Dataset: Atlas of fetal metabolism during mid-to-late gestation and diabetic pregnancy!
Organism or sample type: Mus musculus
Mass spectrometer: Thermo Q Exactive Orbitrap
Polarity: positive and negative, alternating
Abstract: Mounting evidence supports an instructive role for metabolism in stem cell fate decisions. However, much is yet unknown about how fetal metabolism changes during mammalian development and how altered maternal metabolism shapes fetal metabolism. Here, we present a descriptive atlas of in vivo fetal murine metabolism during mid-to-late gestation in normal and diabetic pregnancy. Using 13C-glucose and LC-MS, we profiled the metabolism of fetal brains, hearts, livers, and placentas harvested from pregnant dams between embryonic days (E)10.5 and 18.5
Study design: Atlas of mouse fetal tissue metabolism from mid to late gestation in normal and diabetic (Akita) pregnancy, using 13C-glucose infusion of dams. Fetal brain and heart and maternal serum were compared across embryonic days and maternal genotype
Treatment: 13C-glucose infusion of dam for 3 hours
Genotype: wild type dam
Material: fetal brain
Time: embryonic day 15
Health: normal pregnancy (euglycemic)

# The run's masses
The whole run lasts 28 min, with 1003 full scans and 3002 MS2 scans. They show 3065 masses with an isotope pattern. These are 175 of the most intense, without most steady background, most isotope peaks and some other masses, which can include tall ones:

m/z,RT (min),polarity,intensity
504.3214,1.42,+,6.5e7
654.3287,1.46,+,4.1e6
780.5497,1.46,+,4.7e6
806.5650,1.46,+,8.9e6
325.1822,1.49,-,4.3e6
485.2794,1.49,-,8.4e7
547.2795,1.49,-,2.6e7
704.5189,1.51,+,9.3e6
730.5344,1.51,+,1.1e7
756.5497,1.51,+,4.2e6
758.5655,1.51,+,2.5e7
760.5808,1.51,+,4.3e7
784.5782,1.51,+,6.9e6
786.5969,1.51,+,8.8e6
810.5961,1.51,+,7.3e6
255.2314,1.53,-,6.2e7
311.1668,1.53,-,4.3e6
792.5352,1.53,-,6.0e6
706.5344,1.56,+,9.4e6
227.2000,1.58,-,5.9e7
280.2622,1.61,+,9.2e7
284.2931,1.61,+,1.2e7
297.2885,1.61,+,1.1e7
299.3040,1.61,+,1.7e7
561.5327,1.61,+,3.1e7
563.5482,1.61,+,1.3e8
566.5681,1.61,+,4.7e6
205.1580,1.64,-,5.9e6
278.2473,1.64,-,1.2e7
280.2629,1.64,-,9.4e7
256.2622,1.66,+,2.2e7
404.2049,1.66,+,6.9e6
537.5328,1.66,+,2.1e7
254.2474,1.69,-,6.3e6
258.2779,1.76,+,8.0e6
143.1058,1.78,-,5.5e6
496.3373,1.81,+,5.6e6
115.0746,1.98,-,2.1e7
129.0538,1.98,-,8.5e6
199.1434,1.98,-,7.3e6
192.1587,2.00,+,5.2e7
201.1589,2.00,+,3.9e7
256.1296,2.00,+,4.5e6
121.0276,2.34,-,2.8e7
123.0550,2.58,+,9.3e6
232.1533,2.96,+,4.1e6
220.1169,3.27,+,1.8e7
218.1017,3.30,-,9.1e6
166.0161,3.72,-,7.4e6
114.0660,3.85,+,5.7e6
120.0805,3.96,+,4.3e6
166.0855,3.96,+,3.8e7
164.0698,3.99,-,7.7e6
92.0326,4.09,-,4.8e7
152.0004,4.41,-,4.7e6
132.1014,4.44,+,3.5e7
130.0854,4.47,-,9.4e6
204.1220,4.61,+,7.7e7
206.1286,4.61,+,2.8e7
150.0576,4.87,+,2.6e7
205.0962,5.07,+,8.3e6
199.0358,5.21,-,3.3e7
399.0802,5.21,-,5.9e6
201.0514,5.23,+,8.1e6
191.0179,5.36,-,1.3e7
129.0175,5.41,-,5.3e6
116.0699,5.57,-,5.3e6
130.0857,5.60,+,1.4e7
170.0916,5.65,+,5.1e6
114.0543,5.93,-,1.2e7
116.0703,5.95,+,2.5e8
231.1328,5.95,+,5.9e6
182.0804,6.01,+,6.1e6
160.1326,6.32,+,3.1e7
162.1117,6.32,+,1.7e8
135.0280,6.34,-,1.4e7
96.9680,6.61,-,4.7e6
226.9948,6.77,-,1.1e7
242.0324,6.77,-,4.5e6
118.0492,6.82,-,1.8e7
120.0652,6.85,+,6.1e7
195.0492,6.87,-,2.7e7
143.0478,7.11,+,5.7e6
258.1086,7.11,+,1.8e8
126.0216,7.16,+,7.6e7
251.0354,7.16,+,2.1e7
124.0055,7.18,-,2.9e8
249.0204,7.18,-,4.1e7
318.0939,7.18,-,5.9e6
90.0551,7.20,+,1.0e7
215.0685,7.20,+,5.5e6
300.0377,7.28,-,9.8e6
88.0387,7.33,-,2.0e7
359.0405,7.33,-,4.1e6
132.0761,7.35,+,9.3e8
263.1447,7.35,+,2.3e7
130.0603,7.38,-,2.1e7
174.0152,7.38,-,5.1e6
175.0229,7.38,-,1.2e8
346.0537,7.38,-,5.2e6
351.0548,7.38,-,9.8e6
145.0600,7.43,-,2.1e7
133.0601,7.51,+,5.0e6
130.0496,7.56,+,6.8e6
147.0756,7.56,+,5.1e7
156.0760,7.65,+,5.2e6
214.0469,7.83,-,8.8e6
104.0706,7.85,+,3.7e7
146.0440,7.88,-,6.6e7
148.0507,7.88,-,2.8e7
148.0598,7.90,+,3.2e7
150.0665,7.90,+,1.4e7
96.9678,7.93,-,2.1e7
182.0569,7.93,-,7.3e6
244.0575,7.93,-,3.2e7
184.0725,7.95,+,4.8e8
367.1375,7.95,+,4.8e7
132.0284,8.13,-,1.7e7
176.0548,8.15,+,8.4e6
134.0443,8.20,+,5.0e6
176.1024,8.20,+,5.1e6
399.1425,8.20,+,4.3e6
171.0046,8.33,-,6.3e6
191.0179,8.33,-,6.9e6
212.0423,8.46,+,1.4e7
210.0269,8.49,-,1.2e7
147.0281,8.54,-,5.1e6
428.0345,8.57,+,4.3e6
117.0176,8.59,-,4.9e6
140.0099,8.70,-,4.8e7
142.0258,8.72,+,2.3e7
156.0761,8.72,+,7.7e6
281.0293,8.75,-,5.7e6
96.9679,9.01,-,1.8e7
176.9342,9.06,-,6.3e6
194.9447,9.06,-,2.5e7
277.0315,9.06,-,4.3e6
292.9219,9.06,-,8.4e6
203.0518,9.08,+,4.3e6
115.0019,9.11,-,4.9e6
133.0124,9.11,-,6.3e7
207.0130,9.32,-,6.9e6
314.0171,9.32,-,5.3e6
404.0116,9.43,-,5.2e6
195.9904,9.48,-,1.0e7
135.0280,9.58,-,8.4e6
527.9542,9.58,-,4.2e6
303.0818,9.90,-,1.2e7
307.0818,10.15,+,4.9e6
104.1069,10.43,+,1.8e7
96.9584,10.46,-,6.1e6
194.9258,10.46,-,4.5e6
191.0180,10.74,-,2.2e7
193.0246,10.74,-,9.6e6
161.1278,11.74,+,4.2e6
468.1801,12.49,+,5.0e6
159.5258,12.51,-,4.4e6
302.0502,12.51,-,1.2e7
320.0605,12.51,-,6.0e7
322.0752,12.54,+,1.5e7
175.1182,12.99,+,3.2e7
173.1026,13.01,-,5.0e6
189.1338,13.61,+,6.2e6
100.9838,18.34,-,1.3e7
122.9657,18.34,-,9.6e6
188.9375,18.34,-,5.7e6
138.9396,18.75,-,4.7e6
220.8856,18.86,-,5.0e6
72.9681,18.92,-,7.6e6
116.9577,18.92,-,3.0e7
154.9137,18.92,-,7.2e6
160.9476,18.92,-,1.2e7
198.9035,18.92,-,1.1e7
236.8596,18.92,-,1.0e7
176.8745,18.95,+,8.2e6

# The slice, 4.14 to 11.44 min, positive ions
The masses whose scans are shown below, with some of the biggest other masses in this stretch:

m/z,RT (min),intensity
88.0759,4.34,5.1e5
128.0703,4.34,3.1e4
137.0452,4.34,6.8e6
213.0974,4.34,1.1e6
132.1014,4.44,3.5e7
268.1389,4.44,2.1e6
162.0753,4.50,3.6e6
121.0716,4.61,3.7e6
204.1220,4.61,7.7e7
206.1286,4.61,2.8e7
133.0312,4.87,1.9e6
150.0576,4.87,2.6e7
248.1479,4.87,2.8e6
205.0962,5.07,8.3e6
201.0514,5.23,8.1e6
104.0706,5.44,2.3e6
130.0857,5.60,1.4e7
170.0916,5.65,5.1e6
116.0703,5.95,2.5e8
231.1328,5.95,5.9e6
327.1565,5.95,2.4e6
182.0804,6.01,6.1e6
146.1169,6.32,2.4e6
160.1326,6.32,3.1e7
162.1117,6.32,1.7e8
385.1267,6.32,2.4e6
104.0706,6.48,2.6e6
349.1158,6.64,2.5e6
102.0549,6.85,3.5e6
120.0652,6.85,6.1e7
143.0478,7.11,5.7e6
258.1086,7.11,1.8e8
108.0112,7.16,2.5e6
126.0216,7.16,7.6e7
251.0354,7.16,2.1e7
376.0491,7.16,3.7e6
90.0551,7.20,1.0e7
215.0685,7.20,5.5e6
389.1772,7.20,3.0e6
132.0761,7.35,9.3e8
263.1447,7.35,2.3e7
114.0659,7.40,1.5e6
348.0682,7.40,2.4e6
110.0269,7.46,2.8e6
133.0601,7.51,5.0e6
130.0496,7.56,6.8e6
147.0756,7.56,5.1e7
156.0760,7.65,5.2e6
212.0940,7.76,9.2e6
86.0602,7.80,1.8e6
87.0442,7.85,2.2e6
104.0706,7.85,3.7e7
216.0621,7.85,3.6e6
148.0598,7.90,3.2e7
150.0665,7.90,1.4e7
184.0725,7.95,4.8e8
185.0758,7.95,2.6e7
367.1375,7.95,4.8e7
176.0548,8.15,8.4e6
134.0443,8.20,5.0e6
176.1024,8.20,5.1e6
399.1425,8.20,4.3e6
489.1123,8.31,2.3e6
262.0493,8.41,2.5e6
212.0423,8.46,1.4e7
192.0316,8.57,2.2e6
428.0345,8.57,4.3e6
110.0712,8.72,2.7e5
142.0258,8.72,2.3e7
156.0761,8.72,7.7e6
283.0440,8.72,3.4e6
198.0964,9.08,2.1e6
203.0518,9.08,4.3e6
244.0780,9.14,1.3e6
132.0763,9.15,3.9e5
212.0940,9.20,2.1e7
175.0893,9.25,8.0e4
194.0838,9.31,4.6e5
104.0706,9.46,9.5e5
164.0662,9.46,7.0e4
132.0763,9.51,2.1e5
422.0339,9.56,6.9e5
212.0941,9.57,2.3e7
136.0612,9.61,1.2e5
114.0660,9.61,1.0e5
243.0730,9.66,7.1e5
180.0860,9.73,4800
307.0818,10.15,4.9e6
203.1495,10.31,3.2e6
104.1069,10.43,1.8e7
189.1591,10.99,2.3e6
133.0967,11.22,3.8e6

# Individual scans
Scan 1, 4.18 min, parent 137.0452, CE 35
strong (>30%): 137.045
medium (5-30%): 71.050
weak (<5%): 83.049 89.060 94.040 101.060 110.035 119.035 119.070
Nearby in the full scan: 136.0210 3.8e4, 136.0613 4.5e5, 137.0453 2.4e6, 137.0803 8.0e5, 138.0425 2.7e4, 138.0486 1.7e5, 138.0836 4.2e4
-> Composition C5H5N4O+; not identified further.

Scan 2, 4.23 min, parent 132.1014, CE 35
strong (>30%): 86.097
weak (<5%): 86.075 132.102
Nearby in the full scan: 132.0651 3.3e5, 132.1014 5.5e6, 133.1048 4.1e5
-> Likely formula C6H13NO2 ([M+H]+, ion C6H14NO2+). (p = 0.77).
Chance of each structure for C6H13NO2 [M+H]+: Isoleucine, CCC(C)C(N)C(=O)O: 0.27; Leucine, CC(C)CC(N)C(=O)O: 0.06; other: 0.67
Assigned peaks: 86.097 C5H12N+ (loss of CH2O2); 132.102 C6H14NO2+ (precursor)

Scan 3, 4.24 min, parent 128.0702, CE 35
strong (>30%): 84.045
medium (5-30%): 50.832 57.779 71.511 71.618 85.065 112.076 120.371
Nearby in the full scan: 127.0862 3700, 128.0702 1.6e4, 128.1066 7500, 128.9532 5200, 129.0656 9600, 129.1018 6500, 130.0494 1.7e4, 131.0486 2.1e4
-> Likely formula C6H9NO2 ([M+H]+, ion C6H10NO2+). (p = 0.86).
Assigned peaks: 84.045 C4H6NO+ (loss of C2H4O); 85.065 C5H9O+ (loss of HNCO)

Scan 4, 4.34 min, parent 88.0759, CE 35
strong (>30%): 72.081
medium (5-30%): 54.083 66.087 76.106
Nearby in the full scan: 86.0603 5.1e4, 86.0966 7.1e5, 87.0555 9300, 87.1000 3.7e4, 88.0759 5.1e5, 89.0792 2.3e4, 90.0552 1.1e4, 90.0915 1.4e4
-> Composition C4H10NO+; not identified further. A better scan would help confirm this.

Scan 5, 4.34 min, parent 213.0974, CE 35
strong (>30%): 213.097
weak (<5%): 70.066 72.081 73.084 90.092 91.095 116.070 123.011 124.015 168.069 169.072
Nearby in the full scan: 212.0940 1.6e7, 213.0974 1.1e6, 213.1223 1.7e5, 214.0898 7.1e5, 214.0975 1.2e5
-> Composition C7H18NO4S+; not identified further. What was isolated is the M+1 isotope of that ion. (p = 0.98)

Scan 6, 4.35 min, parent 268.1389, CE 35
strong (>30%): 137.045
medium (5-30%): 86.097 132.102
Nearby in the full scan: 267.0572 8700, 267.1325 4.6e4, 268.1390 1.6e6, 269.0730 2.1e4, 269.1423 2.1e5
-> Likely formula C11H17N5O3 ([M+H]+, ion C11H18N5O3+). (p = 0.90).
Assigned peaks: 86.097 C5H12N+; 132.102 C6H14NO2+; 137.045 C5H5N4O+

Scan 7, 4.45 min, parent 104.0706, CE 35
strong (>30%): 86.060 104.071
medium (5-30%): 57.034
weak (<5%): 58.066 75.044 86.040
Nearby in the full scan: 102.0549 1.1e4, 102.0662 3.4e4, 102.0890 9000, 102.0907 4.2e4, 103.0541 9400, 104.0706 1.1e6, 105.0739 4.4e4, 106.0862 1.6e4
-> [M+H]+ of C4H9NO2; a weak lead is 3-aminoisobutanoic acid, CC(CN)C(=O)O or something close to it. (p = 0.70).
Chance of each structure for C4H9NO2 [M+H]+: 3-aminoisobutanoic acid, CC(CN)C(=O)O: 0.40; other: 0.60
Assigned peaks: 57.034 C3H5O+ (loss of CH5NO); 86.060 C4H8NO+ (loss of H2O); 104.071 C4H10NO2+ (precursor)

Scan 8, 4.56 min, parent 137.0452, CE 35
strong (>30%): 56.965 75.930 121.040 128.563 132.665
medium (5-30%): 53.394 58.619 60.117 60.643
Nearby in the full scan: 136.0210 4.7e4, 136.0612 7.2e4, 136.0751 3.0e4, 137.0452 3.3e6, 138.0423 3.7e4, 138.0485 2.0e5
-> Best ion formula, uncertain: C5H5N4O+. Some main peaks are unassigned, so the spectrum may be mixed.

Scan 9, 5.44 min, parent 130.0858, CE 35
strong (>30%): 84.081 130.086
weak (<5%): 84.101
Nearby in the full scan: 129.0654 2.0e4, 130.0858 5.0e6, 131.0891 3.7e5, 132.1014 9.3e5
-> Likely formula C6H11NO2 ([M+H]+, ion C6H12NO2+). (p = 0.75). Likely class: Carboxylic acids and derivatives.
Assigned peaks: 84.081 C5H10N+ (loss of CH2O2); 130.086 C6H12NO2+ (precursor)

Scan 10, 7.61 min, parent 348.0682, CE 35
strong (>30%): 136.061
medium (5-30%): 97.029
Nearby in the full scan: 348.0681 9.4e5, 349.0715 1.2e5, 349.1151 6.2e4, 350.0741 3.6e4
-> Likely adenosine 5'-monophosphate, Nc1ncnc2c1ncn2C1OC(COP(=O)(O)O)C(O)C1O (C10H14N5O7P, [M+H]+). (p = 0.78).
Chance of each structure for C10H14N5O7P [M+H]+: adenosine 5'-monophosphate, Nc1ncnc2c1ncn2C1OC(COP(=O)(O)O)C(O)C1O: 0.78; 2'-Adenylic acid, Nc1ncnc2c1ncn2C1OC(CO)C(O)C1OP(=O)(O)O: 0.04; other: 0.18
Assigned peaks: 97.029 C5H5O2+

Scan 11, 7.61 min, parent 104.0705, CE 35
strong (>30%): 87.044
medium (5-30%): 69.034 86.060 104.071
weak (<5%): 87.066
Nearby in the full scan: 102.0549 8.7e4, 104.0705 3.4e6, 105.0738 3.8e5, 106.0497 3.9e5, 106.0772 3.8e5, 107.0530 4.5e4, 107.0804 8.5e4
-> Likely gamma-Aminobutyric acid, NCCCC(=O)O (C4H9NO2, [M+H]+). (p = 0.75).
Chance of each structure for C4H9NO2 [M+H]+: gamma-Aminobutyric acid, NCCCC(=O)O: 0.75; other: 0.25
Assigned peaks: 69.034 C4H5O+ (loss of H2O + NH3); 86.060 C4H8NO+ (loss of H2O); 87.044 C4H7O2+ (loss of NH3); 104.071 C4H10NO2+ (precursor)

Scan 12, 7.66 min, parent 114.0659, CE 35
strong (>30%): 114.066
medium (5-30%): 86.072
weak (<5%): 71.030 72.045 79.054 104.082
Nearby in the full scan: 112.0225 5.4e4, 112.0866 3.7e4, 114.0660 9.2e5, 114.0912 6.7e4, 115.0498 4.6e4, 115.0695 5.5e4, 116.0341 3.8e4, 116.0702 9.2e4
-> Tentatively Creatinine, CN1CC(=O)NC1=N (C4H7N3O, [M+H]+). (p = 0.53).
Chance of each structure: Creatinine, CN1CC(=O)NC1=N as [M+H]+: 0.53; Creatine, CN(CC(=O)O)C(=N)N as [M+H-H2O]+: 0.12; other: 0.35
Assigned peaks: 72.045 C3H6NO+ (loss of CH2N2); 86.072 C3H8N3+ (loss of CO); 114.066 C4H8N3O+ (precursor)

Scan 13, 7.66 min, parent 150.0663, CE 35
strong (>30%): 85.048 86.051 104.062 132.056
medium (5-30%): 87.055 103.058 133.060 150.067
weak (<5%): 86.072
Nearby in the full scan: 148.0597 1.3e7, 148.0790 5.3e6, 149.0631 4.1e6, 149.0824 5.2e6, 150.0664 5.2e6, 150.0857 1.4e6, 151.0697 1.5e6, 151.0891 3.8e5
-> Composition C5H10NO4+; not identified further. What was isolated is the M+2 isotope of that ion.

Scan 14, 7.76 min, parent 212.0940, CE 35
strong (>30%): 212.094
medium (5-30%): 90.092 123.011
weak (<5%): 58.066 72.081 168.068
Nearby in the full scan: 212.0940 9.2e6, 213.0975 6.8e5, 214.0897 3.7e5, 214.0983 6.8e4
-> Composition C7H18NO4S+; not identified further. (p = 1.00). Likely class: Organic sulfonic acids and derivatives.
Assigned peaks: 58.066 C3H8N+; 72.081 C4H10N+; 90.092 C4H12NO+; 123.011 C3H7O3S+ (loss of C4H11NO); 168.068 C5H14NO3S+ (loss of C2H4O); 212.094 C7H18NO4S+ (precursor)

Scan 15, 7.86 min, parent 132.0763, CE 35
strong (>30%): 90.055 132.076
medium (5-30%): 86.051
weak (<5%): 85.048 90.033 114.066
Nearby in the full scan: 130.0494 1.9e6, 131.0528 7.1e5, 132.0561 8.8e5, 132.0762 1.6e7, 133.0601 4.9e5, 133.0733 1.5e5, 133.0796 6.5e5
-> Likely Creatine, CN(CC(=O)O)C(=N)N (C4H9N3O2, [M+H]+). (p = 0.84).
Chance of each structure for C4H9N3O2 [M+H]+: Creatine, CN(CC(=O)O)C(=N)N: 0.84; other: 0.16
Assigned peaks: 90.055 C3H8NO2+ (loss of CH2N2); 132.076 C4H10N3O2+ (precursor)

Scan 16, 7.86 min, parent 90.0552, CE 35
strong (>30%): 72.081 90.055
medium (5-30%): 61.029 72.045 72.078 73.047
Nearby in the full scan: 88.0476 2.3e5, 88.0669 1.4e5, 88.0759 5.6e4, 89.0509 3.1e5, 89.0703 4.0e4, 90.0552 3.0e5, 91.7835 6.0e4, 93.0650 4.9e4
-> Composition C3H8NO2+; not identified further.

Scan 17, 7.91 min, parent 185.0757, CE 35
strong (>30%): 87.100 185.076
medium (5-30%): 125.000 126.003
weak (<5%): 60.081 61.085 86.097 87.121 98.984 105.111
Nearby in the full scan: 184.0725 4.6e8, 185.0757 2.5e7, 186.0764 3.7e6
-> Composition C5H15NO4P+; not identified further. What was isolated is the M+1 isotope of that ion.

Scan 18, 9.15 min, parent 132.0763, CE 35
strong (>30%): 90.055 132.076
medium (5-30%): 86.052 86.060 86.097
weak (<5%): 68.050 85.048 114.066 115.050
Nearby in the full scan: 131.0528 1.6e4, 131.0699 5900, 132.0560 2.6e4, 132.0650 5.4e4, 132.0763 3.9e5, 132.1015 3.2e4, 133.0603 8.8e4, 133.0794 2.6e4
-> Tentatively Creatine, CN(CC(=O)O)C(=N)N (C4H9N3O2, [M+H]+). (p = 0.68). Likely class: Carboxylic acids and derivatives.
Chance of each structure for C4H9N3O2 [M+H]+: Creatine, CN(CC(=O)O)C(=N)N: 0.68; other: 0.32
Assigned peaks: 90.055 C3H8NO2+ (loss of CH2N2); 132.076 C4H10N3O2+ (precursor)

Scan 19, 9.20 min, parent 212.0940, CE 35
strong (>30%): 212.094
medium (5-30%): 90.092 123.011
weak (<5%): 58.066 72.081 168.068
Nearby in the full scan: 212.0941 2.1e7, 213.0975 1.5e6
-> Composition C7H18NO4S+; not identified further. (p = 1.00). Likely class: Organic sulfonic acids and derivatives.
Assigned peaks: 58.066 C3H8N+; 72.081 C4H10N+; 90.092 C4H12NO+; 123.011 C3H7O3S+ (loss of C4H11NO); 168.068 C5H14NO3S+ (loss of C2H4O); 212.094 C7H18NO4S+ (precursor)

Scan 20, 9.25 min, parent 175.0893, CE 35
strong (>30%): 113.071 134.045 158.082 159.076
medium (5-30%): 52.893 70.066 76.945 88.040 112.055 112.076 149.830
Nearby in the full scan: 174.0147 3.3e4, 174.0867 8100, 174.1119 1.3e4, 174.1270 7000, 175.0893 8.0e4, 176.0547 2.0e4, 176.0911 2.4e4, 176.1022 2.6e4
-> Small ions: 113.071 C5H9N2O+, 70.066 C4H8N+.

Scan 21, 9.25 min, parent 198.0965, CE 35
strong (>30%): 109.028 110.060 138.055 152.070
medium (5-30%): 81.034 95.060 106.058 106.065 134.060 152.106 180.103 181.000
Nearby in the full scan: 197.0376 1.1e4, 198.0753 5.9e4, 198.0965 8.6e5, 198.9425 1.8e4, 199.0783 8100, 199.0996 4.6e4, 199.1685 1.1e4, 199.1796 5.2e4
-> Best ion formula, uncertain: C6H16NO6+. Some main peaks are unassigned, so the spectrum may be mixed.

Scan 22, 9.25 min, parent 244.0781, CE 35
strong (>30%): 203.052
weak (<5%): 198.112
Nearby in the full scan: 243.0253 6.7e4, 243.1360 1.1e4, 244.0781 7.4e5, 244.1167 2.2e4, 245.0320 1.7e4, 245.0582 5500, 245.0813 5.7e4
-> Candidate ion formulas, none certain: C14H14NOS+ 0.47.

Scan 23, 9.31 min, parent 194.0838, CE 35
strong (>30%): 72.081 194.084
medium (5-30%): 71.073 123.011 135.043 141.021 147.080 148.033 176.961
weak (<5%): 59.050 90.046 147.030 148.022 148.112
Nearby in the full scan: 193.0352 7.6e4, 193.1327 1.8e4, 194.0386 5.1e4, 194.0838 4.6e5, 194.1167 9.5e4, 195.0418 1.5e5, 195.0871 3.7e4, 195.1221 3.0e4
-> Best ion formula, uncertain: C7H16NO3S+. (p = 0.77).
Assigned peaks: 72.081 C4H10N+; 123.011 C3H7O3S+ (loss of C4H9N); 194.084 C7H16NO3S+ (precursor)

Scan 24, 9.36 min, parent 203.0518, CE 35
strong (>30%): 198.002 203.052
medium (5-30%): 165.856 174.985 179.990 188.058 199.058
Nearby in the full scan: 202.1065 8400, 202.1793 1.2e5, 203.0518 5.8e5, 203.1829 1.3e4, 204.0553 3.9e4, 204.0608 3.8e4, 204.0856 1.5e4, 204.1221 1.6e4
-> Best ion formula, uncertain: C6H12NaO6+. Another ion of the same compound would help confirm this.

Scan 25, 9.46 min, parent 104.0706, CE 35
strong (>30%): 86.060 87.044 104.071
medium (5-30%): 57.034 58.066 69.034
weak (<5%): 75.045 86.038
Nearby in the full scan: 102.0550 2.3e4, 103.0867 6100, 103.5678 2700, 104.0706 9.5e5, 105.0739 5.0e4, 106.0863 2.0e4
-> Likely gamma-Aminobutyric acid, NCCCC(=O)O (C4H9NO2, [M+H]+). (p = 0.71).
Chance of each structure for C4H9NO2 [M+H]+: gamma-Aminobutyric acid, NCCCC(=O)O: 0.71; other: 0.29
Assigned peaks: 57.034 C3H5O+ (loss of CH5NO); 58.066 C3H8N+ (loss of CH2O2); 69.034 C4H5O+ (loss of H2O + NH3); 86.060 C4H8NO+ (loss of H2O); 87.044 C4H7O2+ (loss of NH3); 104.071 C4H10NO2+ (precursor)

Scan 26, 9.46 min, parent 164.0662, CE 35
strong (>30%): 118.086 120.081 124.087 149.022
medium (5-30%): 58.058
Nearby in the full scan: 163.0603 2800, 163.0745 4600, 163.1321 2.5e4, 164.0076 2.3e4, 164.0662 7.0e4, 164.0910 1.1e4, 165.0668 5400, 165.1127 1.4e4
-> Unknown.

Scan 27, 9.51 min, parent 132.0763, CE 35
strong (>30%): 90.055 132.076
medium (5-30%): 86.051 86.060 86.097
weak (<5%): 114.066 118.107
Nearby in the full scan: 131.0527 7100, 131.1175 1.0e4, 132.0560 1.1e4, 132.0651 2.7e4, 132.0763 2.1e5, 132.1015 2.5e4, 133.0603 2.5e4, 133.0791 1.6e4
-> Tentatively Creatine, CN(CC(=O)O)C(=N)N (C4H9N3O2, [M+H]+). (p = 0.68).
Chance of each structure for C4H9N3O2 [M+H]+: Creatine, CN(CC(=O)O)C(=N)N: 0.68; other: 0.32
Assigned peaks: 90.055 C3H8NO2+ (loss of CH2N2); 114.066 C4H8N3O+ (loss of H2O); 132.076 C4H10N3O2+ (precursor)

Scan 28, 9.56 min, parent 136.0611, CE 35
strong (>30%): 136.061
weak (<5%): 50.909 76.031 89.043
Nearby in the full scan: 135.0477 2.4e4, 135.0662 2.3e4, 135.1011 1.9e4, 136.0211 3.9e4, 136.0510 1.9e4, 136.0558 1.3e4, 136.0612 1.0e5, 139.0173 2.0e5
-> Best ion formula, uncertain: C5H6N5+.

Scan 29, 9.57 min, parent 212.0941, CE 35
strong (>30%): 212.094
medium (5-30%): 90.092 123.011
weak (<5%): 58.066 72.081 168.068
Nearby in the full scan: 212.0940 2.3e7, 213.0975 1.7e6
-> Composition C7H18NO4S+; not identified further. (p = 1.00).
Assigned peaks: 58.066 C3H8N+; 72.081 C4H10N+; 90.092 C4H12NO+; 123.011 C3H7O3S+ (loss of C4H11NO); 168.068 C5H14NO3S+ (loss of C2H4O); 212.094 C7H18NO4S+ (precursor)

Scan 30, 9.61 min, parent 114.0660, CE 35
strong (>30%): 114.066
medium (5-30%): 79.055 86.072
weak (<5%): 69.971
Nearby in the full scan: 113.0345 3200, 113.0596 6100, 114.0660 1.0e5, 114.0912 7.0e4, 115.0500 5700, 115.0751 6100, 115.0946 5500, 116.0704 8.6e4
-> Best ion formula, uncertain: C4H8N3O+.

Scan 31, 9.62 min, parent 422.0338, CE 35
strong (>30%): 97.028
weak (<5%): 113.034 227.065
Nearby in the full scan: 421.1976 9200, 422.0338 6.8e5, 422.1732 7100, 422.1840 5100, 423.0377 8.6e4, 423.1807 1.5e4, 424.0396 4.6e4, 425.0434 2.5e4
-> Likely Uridine 5'-diphosphate, O=c1ccn(C2OC(COP(=O)(O)OP(=O)(O)O)C(O)C2O)c(=O)[nH]1 (C9H14N2O12P2, [M+NH4]+). (p = 0.88).
Chance of each structure for C9H14N2O12P2 [M+NH4]+: Uridine 5'-diphosphate, O=c1ccn(C2OC(COP(=O)(O)OP(=O)(O)O)C(O)C2O)c(=O)[nH]1: 0.88; other: 0.12
Assigned peaks: 97.028 C5H5O2+

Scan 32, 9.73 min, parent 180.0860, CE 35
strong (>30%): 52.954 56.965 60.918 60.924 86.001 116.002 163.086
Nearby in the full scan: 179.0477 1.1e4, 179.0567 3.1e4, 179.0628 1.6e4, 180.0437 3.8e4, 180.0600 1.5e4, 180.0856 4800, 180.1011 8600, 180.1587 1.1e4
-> Best ion formula, uncertain: C6H14NO5+. A better scan would help confirm this. Some main peaks are unassigned, so the spectrum may be mixed. The spectrum may be mixed.

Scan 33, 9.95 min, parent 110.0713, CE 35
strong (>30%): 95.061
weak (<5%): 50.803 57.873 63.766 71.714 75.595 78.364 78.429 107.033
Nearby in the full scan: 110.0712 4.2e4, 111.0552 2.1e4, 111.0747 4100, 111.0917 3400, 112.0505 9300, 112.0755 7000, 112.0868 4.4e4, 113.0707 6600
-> Composition C5H8N3+; not identified further. May be an in-source fragment.

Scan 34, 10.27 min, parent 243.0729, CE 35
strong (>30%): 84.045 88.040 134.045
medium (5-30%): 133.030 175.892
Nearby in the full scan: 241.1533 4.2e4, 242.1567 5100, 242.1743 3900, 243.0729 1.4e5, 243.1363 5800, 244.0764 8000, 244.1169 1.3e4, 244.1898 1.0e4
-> Composition C6H16N2O6P+; not identified further. A better scan would help confirm this.

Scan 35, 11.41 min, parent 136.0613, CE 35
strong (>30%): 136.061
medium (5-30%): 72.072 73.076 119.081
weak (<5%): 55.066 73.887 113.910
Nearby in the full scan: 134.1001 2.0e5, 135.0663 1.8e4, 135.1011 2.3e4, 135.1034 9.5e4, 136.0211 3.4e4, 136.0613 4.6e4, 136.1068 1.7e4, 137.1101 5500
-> Best ion formula, uncertain: C5H6N5+. The spectrum may be mixed.

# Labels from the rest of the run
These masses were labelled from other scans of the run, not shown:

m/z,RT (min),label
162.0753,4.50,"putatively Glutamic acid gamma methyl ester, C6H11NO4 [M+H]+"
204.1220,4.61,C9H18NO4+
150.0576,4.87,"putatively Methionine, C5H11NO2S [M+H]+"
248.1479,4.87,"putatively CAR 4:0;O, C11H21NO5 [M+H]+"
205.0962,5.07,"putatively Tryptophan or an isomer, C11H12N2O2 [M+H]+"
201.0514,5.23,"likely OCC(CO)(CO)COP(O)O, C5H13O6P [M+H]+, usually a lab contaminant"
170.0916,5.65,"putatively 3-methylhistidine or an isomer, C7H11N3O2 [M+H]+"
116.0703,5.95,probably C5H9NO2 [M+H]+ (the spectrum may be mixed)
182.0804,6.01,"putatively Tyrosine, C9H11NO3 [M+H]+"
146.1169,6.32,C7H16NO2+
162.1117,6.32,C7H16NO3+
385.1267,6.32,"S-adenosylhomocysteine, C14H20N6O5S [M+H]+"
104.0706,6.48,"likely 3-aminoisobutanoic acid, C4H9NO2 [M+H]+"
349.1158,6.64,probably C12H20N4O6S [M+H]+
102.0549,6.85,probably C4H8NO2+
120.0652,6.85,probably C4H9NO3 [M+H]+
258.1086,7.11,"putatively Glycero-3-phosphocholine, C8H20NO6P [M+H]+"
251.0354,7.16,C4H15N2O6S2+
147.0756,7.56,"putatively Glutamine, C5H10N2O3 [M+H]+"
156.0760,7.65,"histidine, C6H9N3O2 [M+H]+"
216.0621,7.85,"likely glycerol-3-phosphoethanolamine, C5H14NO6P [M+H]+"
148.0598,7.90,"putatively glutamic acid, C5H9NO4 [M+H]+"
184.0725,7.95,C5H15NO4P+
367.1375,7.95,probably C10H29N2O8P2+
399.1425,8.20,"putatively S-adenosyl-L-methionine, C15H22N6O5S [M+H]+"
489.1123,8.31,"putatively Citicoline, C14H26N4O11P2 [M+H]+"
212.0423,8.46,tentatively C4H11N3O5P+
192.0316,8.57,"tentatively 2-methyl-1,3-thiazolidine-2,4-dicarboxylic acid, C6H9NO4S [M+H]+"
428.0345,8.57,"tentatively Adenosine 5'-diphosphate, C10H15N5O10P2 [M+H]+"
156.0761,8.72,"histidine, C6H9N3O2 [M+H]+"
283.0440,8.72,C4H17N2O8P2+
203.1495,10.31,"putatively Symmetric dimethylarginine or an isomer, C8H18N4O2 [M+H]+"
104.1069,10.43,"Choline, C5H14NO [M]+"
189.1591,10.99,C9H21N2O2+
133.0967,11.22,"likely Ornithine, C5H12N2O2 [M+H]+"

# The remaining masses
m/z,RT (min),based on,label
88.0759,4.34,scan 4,probably C4H10NO+
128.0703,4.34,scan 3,probably C6H9NO2 [M+H]+
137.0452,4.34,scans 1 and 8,probably C5H5N4O+
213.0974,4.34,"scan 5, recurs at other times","perhaps an isotope peak of C7H18NO4S+ (perhaps background, or a peak's tail)"
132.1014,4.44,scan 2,probably C6H13NO2 [M+H]+
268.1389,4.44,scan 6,probably C11H17N5O3 [M+H]+
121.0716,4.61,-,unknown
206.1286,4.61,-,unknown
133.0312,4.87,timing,probably [M+H-NH3]+ of the molecule that gives 150.0576 (putatively Methionine)
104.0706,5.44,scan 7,"tentatively 3-aminoisobutanoic acid or an isomer, C4H9NO2 [M+H]+"
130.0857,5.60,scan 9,probably C6H11NO2 [M+H]+
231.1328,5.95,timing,probably [2M+H]+ of the molecule that gives 116.0703 (C5H9NO2)
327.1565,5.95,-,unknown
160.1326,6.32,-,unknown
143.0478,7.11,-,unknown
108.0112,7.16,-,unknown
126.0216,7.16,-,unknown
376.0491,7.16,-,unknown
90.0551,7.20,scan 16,probably C3H8NO2+
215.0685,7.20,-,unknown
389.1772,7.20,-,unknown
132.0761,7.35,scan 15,"likely Creatine, C4H9N3O2 [M+H]+"
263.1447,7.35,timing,probably [2M+H]+ of the molecule that gives 132.0761 (likely Creatine)
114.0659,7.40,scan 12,"tentatively Creatinine, C4H7N3O [M+H]+"
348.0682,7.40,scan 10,"likely adenosine 5'-monophosphate, C10H14N5O7P [M+H]+"
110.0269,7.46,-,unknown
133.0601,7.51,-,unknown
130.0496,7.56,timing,probably [M+H-NH3]+ of the molecule that gives 147.0756 (putatively Glutamine)
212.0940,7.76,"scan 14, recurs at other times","C7H18NO4S+ (perhaps background, or a peak's tail)"
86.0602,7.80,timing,probably [M+H-H2O]+ of the molecule that gives 104.0706 (likely gamma-Aminobutyric acid)
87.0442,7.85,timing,probably [M+H-NH3]+ of the molecule that gives 104.0706 (likely gamma-Aminobutyric acid)
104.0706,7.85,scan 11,"likely gamma-Aminobutyric acid, C4H9NO2 [M+H]+"
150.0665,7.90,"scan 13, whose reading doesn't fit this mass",unknown
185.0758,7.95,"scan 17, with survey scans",probably an isotope peak of 184.0725
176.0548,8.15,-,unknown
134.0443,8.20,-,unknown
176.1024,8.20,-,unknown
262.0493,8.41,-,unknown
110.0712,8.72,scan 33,probably C5H8N3+
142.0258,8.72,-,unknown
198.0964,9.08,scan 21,tentatively C6H16NO6+ (the spectrum may be mixed)
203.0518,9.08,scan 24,tentatively C6H12NaO6+
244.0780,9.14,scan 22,unknown
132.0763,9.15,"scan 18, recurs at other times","tentatively Creatine, C4H9N3O2 [M+H]+ (perhaps background, or a peak's tail)"
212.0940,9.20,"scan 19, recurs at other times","C7H18NO4S+ (perhaps background, or a peak's tail)"
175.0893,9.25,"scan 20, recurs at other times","unknown (perhaps background, or a peak's tail)"
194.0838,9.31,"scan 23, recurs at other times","tentatively C7H16NO3S+ (perhaps background, or a peak's tail)"
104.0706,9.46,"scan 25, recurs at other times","likely gamma-Aminobutyric acid, C4H9NO2 [M+H]+ (perhaps background, or a peak's tail)"
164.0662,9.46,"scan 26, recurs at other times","unknown (perhaps background, or a peak's tail)"
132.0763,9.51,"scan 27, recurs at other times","tentatively Creatine, C4H9N3O2 [M+H]+ (perhaps background, or a peak's tail)"
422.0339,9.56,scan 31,"likely Uridine 5'-diphosphate, C9H14N2O12P2 [M+NH4]+"
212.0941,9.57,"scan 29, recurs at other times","C7H18NO4S+ (perhaps background, or a peak's tail)"
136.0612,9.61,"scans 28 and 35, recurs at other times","tentatively C5H6N5+ (perhaps background, or a peak's tail)"
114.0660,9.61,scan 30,tentatively C4H8N3O+
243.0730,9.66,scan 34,probably C6H16N2O6P+
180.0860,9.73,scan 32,tentatively C6H14NO5+ (the spectrum may be mixed)
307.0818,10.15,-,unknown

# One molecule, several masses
- At 4.87 min, 2 masses probably come from one molecule, putatively Methionine (C5H11NO2S): 150.0576 [M+H]+ and 133.0312 [M+H-NH3]+.
- At 5.95 min, 2 masses probably come from one molecule, C5H9NO2: 116.0703 [M+H]+ and 231.1328 [2M+H]+.
- At 7.35 min, 2 masses probably come from one molecule, likely Creatine (C4H9N3O2): 132.0761 [M+H]+ and 263.1447 [2M+H]+.
- At 7.56 min, 2 masses probably come from one molecule, putatively Glutamine (C5H10N2O3): 147.0756 [M+H]+ and 130.0496 [M+H-NH3]+.
- At 7.85 min, 3 masses probably come from one molecule, likely gamma-Aminobutyric acid (C4H9NO2): 104.0706 [M+H]+, 86.0602 [M+H-H2O]+ and 87.0442 [M+H-NH3]+.